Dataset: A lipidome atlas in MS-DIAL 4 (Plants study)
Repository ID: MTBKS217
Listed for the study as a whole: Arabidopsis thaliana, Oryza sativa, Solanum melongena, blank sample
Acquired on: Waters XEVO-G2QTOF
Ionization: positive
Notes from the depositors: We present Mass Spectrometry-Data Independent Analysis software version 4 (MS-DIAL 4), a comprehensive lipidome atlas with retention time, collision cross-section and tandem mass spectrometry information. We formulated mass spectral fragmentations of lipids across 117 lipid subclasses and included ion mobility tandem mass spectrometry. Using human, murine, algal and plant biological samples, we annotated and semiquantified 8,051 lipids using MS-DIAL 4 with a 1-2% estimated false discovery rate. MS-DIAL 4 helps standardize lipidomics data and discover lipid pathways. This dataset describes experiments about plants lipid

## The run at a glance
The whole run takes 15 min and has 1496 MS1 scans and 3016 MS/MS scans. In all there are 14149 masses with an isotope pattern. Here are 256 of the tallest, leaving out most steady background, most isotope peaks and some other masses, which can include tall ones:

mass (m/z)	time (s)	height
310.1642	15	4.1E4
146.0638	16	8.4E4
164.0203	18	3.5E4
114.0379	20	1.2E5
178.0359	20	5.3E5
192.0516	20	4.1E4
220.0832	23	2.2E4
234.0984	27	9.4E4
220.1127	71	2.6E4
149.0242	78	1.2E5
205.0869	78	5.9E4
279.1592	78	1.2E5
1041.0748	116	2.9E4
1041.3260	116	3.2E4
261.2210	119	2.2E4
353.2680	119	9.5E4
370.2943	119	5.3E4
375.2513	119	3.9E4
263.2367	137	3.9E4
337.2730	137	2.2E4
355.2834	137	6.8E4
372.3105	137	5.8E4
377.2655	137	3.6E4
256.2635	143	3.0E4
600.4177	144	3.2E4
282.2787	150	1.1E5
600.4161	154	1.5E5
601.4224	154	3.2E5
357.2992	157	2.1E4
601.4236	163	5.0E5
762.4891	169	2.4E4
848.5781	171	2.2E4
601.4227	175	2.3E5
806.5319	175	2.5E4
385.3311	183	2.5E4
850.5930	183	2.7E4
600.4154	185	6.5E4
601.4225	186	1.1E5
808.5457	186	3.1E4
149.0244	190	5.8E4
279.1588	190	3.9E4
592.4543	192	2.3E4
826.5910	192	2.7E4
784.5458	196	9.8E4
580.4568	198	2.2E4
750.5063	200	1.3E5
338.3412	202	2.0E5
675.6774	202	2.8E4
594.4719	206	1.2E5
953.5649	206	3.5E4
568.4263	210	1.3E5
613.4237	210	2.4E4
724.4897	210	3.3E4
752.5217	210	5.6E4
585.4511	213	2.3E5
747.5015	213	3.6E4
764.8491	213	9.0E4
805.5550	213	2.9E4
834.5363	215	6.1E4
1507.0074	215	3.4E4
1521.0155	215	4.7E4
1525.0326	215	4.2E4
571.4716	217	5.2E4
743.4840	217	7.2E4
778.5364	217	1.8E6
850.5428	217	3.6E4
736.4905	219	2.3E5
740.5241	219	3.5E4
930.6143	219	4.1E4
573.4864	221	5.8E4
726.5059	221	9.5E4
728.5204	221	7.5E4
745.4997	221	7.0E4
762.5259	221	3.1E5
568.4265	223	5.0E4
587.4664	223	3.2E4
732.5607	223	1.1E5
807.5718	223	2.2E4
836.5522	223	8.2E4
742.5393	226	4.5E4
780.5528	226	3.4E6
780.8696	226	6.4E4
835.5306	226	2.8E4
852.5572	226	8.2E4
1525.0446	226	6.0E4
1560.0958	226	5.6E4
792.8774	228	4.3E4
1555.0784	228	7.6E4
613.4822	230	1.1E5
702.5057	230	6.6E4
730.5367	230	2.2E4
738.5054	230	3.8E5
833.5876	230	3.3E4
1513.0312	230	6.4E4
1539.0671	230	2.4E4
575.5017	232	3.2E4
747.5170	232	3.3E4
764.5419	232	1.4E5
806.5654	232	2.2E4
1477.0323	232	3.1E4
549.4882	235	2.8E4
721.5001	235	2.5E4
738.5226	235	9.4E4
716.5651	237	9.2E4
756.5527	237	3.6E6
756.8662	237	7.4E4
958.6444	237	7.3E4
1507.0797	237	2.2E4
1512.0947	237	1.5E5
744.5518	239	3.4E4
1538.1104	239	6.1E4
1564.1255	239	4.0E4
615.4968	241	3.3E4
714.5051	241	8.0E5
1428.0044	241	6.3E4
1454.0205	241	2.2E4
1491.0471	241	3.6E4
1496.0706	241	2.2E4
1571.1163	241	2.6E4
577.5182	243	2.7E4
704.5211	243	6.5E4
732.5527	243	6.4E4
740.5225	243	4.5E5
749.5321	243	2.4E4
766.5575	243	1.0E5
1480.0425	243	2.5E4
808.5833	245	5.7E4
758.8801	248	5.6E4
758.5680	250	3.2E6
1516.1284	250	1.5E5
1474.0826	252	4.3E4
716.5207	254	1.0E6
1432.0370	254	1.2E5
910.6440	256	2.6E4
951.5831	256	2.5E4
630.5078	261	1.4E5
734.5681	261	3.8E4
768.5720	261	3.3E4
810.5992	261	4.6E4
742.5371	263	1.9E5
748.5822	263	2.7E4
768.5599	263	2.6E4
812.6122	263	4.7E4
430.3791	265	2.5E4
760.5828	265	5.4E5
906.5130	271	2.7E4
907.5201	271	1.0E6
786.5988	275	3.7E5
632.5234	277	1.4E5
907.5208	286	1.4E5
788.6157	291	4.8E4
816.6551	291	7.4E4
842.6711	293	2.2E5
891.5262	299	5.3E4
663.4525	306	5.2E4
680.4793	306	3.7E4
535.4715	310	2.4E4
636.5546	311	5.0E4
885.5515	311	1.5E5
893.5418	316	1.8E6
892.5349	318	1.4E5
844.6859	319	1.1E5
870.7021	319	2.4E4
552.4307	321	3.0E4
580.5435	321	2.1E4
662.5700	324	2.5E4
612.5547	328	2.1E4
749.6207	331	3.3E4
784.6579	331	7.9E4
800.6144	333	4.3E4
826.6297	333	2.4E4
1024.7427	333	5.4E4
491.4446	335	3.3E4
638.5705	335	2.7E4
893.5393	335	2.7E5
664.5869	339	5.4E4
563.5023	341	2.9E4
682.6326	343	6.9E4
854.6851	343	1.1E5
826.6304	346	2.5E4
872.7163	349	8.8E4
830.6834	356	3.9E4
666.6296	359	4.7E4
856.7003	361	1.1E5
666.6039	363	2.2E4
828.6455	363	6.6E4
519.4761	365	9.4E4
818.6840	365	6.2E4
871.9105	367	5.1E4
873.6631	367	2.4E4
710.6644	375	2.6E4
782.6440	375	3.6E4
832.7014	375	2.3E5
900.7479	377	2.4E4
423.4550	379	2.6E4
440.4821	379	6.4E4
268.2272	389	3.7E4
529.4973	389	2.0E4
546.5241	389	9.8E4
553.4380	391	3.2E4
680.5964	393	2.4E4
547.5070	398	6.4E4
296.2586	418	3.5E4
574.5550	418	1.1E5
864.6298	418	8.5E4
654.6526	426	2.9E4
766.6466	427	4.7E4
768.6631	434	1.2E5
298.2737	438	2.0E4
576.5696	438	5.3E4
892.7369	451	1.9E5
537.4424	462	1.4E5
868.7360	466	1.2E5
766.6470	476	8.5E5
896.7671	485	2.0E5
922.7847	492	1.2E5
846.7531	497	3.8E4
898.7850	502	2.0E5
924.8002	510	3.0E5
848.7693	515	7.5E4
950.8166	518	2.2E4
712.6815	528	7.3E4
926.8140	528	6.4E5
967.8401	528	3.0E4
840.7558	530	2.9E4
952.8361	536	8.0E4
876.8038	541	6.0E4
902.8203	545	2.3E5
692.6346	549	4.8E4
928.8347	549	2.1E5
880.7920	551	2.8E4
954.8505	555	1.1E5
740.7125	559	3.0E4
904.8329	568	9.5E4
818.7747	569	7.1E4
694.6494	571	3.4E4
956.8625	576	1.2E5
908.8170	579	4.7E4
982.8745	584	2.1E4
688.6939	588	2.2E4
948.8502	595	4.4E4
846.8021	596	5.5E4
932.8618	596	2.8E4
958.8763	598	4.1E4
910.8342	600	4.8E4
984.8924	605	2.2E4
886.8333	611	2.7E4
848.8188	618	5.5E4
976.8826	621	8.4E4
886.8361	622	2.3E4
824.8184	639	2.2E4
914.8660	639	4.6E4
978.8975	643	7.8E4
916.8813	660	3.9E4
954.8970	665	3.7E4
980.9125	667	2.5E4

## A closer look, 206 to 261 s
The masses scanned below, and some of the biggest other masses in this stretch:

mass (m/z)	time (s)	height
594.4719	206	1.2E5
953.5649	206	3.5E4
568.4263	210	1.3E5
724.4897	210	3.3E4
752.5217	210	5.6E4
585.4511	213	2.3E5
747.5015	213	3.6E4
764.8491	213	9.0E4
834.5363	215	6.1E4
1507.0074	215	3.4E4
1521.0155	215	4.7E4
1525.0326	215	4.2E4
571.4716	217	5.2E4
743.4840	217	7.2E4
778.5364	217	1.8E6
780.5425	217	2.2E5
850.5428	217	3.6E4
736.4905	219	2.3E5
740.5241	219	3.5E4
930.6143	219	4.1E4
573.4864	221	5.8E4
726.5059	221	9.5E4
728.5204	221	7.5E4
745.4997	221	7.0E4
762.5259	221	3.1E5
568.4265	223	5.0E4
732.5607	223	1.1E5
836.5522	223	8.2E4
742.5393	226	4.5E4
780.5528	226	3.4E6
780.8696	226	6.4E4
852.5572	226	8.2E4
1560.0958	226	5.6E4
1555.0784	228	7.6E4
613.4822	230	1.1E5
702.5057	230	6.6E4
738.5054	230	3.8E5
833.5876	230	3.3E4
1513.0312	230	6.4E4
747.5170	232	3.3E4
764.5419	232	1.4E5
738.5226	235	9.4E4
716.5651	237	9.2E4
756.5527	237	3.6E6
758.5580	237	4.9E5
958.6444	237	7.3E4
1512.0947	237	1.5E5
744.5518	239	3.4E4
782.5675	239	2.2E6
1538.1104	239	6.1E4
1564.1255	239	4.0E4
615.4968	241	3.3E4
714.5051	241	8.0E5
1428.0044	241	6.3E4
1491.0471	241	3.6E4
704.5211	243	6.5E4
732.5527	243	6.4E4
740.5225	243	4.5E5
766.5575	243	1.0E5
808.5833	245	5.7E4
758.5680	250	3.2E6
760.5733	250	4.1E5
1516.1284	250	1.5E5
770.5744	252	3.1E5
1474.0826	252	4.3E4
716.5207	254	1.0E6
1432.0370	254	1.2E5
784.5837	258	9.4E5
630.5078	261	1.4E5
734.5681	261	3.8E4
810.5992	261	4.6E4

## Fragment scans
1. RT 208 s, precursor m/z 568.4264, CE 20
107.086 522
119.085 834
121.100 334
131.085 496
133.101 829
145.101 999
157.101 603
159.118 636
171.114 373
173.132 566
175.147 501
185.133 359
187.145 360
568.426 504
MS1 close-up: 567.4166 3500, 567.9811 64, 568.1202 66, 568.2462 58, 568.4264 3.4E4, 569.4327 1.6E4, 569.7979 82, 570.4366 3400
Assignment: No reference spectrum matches. Formula: undetermined. Low-mass fragments fit 159.118 C12H15+, 133.101 C10H13+, 107.086 C8H11+.

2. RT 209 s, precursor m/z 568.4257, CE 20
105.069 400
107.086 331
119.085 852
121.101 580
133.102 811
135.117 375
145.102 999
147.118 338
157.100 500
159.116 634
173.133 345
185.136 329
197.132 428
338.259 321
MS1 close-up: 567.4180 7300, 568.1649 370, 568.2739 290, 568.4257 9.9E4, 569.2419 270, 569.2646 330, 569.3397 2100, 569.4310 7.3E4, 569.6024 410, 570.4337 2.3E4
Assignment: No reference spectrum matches. Formula: undetermined. Low-mass fragments fit 173.133 C13H17+, 147.118 C11H15+, 145.102 C11H13+, 133.102 C10H13+, 119.085 C9H11+, 107.086 C8H11+.

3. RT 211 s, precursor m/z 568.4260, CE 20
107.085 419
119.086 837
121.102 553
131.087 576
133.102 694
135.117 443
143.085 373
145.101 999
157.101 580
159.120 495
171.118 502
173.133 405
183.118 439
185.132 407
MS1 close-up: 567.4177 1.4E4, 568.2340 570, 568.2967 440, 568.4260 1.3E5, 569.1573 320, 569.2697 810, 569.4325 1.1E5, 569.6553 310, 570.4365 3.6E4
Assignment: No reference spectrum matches. Formula: undetermined. Low-mass fragments fit 173.133 C13H17+, 171.118 C13H15+, 145.101 C11H13+, 133.102 C10H13+, 131.087 C10H11+, 119.086 C9H11+.

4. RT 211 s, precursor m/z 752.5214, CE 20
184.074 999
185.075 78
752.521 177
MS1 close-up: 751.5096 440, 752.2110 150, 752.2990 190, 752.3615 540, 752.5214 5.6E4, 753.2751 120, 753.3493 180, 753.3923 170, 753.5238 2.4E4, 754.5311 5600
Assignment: Likely formula C42H74NO8P ([M+H]+, ion C42H75NO8P+). Estimated probability 0.82. Likely class: Glycerophospholipids.
Peak assignments: 184.074 C5H15NO4P+ | 752.521 precursor

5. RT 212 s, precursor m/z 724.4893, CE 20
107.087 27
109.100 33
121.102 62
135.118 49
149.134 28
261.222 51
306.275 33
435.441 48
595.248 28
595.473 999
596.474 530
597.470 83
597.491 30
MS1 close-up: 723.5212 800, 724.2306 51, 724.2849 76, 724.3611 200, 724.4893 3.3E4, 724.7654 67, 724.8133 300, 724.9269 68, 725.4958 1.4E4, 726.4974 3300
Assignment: The ion is C40H71NO8P+.

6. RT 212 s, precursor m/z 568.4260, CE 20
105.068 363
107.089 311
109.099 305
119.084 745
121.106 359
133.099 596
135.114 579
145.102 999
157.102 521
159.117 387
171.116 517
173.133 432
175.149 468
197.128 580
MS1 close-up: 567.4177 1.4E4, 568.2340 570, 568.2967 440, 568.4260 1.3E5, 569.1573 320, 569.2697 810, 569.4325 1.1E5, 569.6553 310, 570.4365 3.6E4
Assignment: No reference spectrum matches. Formula: undetermined. Low-mass fragments fit 173.133 C13H17+, 159.117 C12H15+, 157.102 C12H13+, 145.102 C11H13+.

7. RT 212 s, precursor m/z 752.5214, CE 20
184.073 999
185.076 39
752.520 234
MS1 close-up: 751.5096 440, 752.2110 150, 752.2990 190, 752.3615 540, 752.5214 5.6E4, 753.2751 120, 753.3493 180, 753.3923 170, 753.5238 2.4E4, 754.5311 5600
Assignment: Tentative composition C42H75NO8P+. Estimated probability 0.88. Likely class: Glycerophospholipids.

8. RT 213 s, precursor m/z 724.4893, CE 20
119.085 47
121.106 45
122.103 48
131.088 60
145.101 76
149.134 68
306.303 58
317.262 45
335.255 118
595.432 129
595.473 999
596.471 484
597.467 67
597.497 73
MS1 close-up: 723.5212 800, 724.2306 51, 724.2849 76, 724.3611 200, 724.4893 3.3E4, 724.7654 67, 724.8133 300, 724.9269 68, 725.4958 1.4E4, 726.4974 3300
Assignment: Tentative composition C40H71NO8P+. Estimated probability 0.87.
Peak assignments: 119.085 C9H11+ | 145.101 C11H13+ | 597.467 C35H66O5P+

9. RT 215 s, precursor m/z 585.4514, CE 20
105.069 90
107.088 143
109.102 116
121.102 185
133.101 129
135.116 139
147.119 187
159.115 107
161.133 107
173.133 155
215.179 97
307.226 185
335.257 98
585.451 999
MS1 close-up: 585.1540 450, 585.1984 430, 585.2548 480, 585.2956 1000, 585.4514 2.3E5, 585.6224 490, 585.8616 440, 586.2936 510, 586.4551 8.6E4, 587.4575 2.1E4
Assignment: The ion is C37H61O5+.

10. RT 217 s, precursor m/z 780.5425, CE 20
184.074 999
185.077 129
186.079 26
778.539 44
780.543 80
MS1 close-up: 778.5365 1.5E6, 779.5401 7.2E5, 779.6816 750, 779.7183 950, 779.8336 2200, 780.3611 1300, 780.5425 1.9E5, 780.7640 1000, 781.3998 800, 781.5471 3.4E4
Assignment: Probably PC 36:6, C44H76NO8P, as [M+H]+. What was isolated is the M+2 isotope of that ion. Estimated probability 0.88.

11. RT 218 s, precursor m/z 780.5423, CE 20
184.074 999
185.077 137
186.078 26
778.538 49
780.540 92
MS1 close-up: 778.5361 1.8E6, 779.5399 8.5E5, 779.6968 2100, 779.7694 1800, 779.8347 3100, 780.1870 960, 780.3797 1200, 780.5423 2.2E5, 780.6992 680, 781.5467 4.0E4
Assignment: Probably PC 36:6, C44H76NO8P, as [M+H]+. What was isolated is the M+2 isotope of that ion. Estimated probability 0.75.

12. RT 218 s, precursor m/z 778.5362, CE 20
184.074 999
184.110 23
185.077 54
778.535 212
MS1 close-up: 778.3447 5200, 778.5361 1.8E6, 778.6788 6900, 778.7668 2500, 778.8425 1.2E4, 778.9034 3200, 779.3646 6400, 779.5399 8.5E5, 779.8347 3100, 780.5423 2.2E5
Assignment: Likely formula C44H76NO8P ([M+H]+, ion C44H77NO8P+). Estimated probability 0.81.
Peak assignments: 184.074 C5H15NO4P+ | 778.535 precursor

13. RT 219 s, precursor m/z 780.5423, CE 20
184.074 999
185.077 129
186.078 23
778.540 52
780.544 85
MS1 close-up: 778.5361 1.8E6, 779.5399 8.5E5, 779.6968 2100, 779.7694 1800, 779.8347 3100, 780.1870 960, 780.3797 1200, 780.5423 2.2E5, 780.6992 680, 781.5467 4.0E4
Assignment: Probably PC 36:6, C44H76NO8P, as [M+H]+. What was isolated is the M+2 isotope of that ion. Estimated probability 0.75.

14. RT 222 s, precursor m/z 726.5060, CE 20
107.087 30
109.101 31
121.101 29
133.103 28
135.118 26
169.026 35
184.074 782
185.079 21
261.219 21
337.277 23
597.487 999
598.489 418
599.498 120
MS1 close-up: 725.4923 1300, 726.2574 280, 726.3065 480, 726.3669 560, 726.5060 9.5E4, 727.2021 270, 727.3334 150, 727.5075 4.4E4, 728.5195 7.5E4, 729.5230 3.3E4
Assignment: The ion is C40H73NO8P+. Estimated probability 0.98.
Peak assignments: 184.074 C5H15NO4P+

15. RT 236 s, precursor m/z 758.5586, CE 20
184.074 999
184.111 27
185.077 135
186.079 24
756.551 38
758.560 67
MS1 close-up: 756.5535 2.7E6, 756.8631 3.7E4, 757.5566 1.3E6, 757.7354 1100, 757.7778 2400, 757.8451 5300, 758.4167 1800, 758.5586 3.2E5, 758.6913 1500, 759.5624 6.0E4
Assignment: Probably PC 34:3, C42H78NO8P, as [M+H]+. What was isolated is the M+2 isotope of that ion. Estimated probability 0.85.

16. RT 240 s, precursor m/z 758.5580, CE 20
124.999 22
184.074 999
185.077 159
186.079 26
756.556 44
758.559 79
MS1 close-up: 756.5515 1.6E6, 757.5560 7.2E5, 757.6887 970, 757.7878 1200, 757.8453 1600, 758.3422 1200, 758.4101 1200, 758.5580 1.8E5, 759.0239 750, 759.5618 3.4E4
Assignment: Probably PC 34:3, C42H78NO8P, as [M+H]+. What was isolated is the M+2 isotope of that ion. Estimated probability 0.84.

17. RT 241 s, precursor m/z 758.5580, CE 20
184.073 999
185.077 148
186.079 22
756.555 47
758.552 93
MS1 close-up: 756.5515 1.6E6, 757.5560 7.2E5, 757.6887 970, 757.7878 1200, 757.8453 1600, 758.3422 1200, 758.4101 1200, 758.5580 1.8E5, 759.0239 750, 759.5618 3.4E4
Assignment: Probably PC 34:3, C42H78NO8P, as [M+H]+. What was isolated is the M+2 isotope of that ion. Estimated probability 0.82.

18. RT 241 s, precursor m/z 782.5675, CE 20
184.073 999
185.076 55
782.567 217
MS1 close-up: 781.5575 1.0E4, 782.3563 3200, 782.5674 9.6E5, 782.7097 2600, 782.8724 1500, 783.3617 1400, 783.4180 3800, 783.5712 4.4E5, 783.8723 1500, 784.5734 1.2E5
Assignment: Likely formula C44H80NO8P ([M+H]+, ion C44H81NO8P+). Estimated probability 0.81.
Peak assignments: 184.073 C5H15NO4P+ | 782.567 precursor

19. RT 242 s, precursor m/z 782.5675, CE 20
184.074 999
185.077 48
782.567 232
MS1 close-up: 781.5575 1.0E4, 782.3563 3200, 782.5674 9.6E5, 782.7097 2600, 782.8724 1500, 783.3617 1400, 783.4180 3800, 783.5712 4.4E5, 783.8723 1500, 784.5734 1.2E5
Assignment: Likely formula C44H80NO8P ([M+H]+, ion C44H81NO8P+). Estimated probability 0.81. Likely class: Glycerophospholipids.
Peak assignments: 184.074 C5H15NO4P+ | 782.567 precursor

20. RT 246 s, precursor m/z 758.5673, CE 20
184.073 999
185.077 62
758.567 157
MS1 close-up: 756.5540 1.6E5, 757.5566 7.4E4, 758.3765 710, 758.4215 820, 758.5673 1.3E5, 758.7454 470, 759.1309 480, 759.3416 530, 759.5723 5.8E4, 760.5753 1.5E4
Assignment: Tentatively the lipid PC 34:2 (C42H80NO8P, [M+H]+). Estimated probability 0.54.
Peak assignments: 184.073 C5H15NO4P+ | 758.567 precursor

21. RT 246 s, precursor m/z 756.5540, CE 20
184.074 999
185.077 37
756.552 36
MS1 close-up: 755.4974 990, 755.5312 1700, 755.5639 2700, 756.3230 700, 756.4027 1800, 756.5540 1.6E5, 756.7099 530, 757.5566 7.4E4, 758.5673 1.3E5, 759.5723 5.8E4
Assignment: Likely formula C42H78NO8P ([M+H]+, ion C42H79NO8P+). Estimated probability 0.81.
Peak assignments: 184.074 C5H15NO4P+ | 756.552 precursor

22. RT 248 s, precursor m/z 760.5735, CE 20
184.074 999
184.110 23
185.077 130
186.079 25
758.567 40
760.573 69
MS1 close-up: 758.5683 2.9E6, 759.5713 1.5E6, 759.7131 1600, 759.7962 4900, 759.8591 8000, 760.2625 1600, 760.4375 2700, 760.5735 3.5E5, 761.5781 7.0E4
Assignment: Tentatively the lipid PC 34:2 (C42H80NO8P, [M+H]+). What was isolated is the M+2 isotope of that ion. Estimated probability 0.50.

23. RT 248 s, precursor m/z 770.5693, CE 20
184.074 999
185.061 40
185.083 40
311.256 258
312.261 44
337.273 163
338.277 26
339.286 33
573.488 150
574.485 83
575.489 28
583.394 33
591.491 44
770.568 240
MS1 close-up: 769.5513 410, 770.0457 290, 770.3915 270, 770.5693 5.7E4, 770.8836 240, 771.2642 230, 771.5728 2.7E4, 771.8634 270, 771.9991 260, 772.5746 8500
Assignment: Tentative composition C43H81NO8P+. A better scan would help confirm this. Estimated probability 0.79.
Peak assignments: 184.074 C5H15NO4P+ | 337.273 C21H37O3+ | 573.488 C37H65O4+ | 574.485 C36H64NO4+ | 591.491 C37H68O3P+ | 770.568 precursor

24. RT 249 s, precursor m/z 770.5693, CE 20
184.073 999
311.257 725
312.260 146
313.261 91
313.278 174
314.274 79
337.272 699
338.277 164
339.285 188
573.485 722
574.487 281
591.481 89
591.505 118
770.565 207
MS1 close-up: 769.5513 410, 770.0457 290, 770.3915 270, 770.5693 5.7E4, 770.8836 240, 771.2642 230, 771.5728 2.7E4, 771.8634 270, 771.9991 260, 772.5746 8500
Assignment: Tentative composition C43H81NO8P+. Estimated probability 0.79. Likely class: Glycerophospholipids. A better scan would help confirm this.
Peak assignments: 184.073 C5H15NO4P+ | 311.257 C19H35O3+ | 313.278 C22H35N+• | 770.565 precursor

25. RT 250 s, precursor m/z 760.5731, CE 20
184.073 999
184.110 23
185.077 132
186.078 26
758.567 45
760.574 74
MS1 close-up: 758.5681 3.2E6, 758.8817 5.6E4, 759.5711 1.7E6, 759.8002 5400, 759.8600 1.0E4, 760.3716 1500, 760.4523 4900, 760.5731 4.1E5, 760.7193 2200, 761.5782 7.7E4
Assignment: [M+H]+ of PC 34:2, C42H80NO8P. What was isolated is the M+2 isotope of that ion. Estimated probability 0.90.

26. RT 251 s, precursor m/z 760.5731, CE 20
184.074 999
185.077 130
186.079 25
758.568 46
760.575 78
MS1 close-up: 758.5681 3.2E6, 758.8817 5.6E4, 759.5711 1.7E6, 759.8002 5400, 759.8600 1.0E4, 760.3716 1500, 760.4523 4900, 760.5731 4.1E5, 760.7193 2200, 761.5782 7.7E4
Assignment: Probably PC 34:2, C42H80NO8P, as [M+H]+. What was isolated is the M+2 isotope of that ion. Estimated probability 0.87.

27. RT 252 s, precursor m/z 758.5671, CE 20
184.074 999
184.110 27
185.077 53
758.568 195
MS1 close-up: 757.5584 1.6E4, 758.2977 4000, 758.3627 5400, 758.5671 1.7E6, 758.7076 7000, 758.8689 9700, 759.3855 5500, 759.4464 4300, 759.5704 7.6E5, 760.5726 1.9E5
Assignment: Tentatively the lipid PC 34:2 (C42H80NO8P, [M+H]+). Estimated probability 0.54.
Peak assignments: 184.074 C5H15NO4P+ | 758.568 precursor

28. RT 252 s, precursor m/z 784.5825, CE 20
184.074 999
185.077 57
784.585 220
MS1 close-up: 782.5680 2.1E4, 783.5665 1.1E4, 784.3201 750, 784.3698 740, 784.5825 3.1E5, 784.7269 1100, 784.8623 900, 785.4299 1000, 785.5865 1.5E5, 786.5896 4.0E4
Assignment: Likely formula C44H82NO8P ([M+H]+, ion C44H83NO8P+). Estimated probability 0.81.
Peak assignments: 184.074 C5H15NO4P+ | 784.585 precursor

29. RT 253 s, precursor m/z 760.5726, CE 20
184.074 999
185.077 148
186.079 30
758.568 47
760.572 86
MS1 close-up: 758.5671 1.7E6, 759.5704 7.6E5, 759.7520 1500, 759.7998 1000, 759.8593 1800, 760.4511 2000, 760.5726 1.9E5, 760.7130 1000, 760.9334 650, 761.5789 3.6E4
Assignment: Probably PC 34:2, C42H80NO8P, as [M+H]+. What was isolated is the M+2 isotope of that ion. Estimated probability 0.87.

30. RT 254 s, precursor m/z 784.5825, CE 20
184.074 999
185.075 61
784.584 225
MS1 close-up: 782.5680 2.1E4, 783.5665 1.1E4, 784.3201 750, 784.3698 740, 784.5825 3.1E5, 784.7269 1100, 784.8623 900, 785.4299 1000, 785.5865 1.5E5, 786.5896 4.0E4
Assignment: Likely formula C44H82NO8P ([M+H]+, ion C44H83NO8P+). Estimated probability 0.81. Likely class: Glycerophospholipids.
Peak assignments: 184.074 C5H15NO4P+ | 784.584 precursor

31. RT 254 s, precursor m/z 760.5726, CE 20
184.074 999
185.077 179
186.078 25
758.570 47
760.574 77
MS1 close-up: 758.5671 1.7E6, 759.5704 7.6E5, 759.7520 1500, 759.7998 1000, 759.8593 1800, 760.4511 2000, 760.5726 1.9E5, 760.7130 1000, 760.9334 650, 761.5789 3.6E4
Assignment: Probably PC 34:2, C42H80NO8P, as [M+H]+. What was isolated is the M+2 isotope of that ion. Estimated probability 0.87.

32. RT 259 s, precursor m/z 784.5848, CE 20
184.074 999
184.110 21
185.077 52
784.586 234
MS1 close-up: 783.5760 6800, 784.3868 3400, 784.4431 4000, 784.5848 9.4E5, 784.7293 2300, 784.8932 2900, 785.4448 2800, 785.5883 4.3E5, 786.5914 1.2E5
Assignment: Likely formula C44H82NO8P ([M+H]+, ion C44H83NO8P+). Estimated probability 0.81.
Peak assignments: 184.074 C5H15NO4P+ | 784.586 precursor

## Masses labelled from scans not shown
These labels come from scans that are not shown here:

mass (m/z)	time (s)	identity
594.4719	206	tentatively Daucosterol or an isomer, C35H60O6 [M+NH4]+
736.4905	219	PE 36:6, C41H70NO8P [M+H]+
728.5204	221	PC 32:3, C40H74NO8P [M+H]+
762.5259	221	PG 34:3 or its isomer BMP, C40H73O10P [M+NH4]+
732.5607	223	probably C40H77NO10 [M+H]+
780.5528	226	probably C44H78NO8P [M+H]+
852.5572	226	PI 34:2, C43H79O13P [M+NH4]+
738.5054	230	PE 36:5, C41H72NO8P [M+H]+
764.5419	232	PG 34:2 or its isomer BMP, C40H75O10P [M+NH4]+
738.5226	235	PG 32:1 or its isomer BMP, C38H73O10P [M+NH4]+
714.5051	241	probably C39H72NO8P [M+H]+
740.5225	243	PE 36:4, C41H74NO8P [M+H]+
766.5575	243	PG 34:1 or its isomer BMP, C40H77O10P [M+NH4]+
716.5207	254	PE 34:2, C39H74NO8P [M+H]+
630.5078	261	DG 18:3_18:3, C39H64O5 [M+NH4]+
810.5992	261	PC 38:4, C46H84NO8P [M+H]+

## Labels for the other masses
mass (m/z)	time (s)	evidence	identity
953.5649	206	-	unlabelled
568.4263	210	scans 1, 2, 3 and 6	unlabelled
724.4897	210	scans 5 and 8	probably C40H71NO8P+
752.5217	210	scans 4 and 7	probably C42H74NO8P [M+H]+
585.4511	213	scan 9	probably C37H61O5+
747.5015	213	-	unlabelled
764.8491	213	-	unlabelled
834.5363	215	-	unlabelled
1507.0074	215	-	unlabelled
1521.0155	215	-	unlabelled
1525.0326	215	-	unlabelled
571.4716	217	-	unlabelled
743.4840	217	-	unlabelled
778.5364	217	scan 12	probably C44H76NO8P [M+H]+
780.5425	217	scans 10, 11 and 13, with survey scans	probably an isotope peak of 778.5364
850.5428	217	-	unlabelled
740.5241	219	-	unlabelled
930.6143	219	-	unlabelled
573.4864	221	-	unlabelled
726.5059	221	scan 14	C40H73NO8P+
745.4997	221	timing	probably [M+H]+ of the molecule that gives 762.5259 (PG 34:3 or its isomer BMP)
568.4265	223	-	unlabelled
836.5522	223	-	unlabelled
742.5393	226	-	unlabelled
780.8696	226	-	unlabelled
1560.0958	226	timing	probably [2M+H]+ of the molecule that gives 780.5528 (C44H78NO8P)
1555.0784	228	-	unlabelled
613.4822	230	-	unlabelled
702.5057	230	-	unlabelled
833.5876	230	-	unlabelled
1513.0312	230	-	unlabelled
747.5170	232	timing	probably [M+H]+ of the molecule that gives 764.5419 (PG 34:2 or its isomer BMP)
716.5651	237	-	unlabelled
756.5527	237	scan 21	probably C42H78NO8P [M+H]+
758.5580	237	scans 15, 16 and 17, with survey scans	probably an isotope peak of 756.5527
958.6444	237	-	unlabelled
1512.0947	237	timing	probably [2M+H]+ of the molecule that gives 756.5527 (C42H78NO8P)
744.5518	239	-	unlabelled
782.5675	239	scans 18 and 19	probably C44H80NO8P [M+H]+
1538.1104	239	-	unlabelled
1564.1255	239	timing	probably [2M+H]+ of the molecule that gives 782.5675 (C44H80NO8P)
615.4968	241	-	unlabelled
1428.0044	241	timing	probably [2M+H]+ of the molecule that gives 714.5051 (C39H72NO8P)
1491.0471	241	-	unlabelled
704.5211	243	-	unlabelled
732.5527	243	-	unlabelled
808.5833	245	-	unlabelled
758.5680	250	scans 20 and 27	tentatively PC 34:2, C42H80NO8P [M+H]+
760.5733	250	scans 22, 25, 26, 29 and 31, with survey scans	probably an isotope peak of 758.5680
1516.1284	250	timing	probably [2M+H]+ of the molecule that gives 758.5680 (tentatively PC 34:2)
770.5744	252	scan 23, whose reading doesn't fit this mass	unlabelled
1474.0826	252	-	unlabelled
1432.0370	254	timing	probably [2M+H]+ of the molecule that gives 716.5207 (PE 34:2)
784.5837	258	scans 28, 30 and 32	probably C44H82NO8P [M+H]+
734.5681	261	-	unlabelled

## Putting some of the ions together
- At 221 s, 2 masses probably come from one molecule, PG 34:3 or its isomer BMP (C40H73O10P): 762.5259 [M+NH4]+ and 745.4997 [M+H]+.
- At 226 s, 2 masses probably come from one molecule, C44H78NO8P: 780.5528 [M+H]+ and 1560.0958 [2M+H]+.
- At 232 s, 2 masses probably come from one molecule, PG 34:2 or its isomer BMP (C40H75O10P): 764.5419 [M+NH4]+ and 747.5170 [M+H]+.
- At 237 s, 2 masses probably come from one molecule, C42H78NO8P: 756.5527 [M+H]+ and 1512.0947 [2M+H]+.
- At 239 s, 2 masses probably come from one molecule, C44H80NO8P: 782.5675 [M+H]+ and 1564.1255 [2M+H]+.
- At 241 s, 2 masses probably come from one molecule, C39H72NO8P: 714.5051 [M+H]+ and 1428.0044 [2M+H]+.
- At 250 s, 2 masses probably come from one molecule, tentatively PC 34:2 (C42H80NO8P): 758.5680 [M+H]+ and 1516.1284 [2M+H]+.
- At 254 s, 2 masses probably come from one molecule, PE 34:2 (C39H74NO8P): 716.5207 [M+H]+ and 1432.0370 [2M+H]+.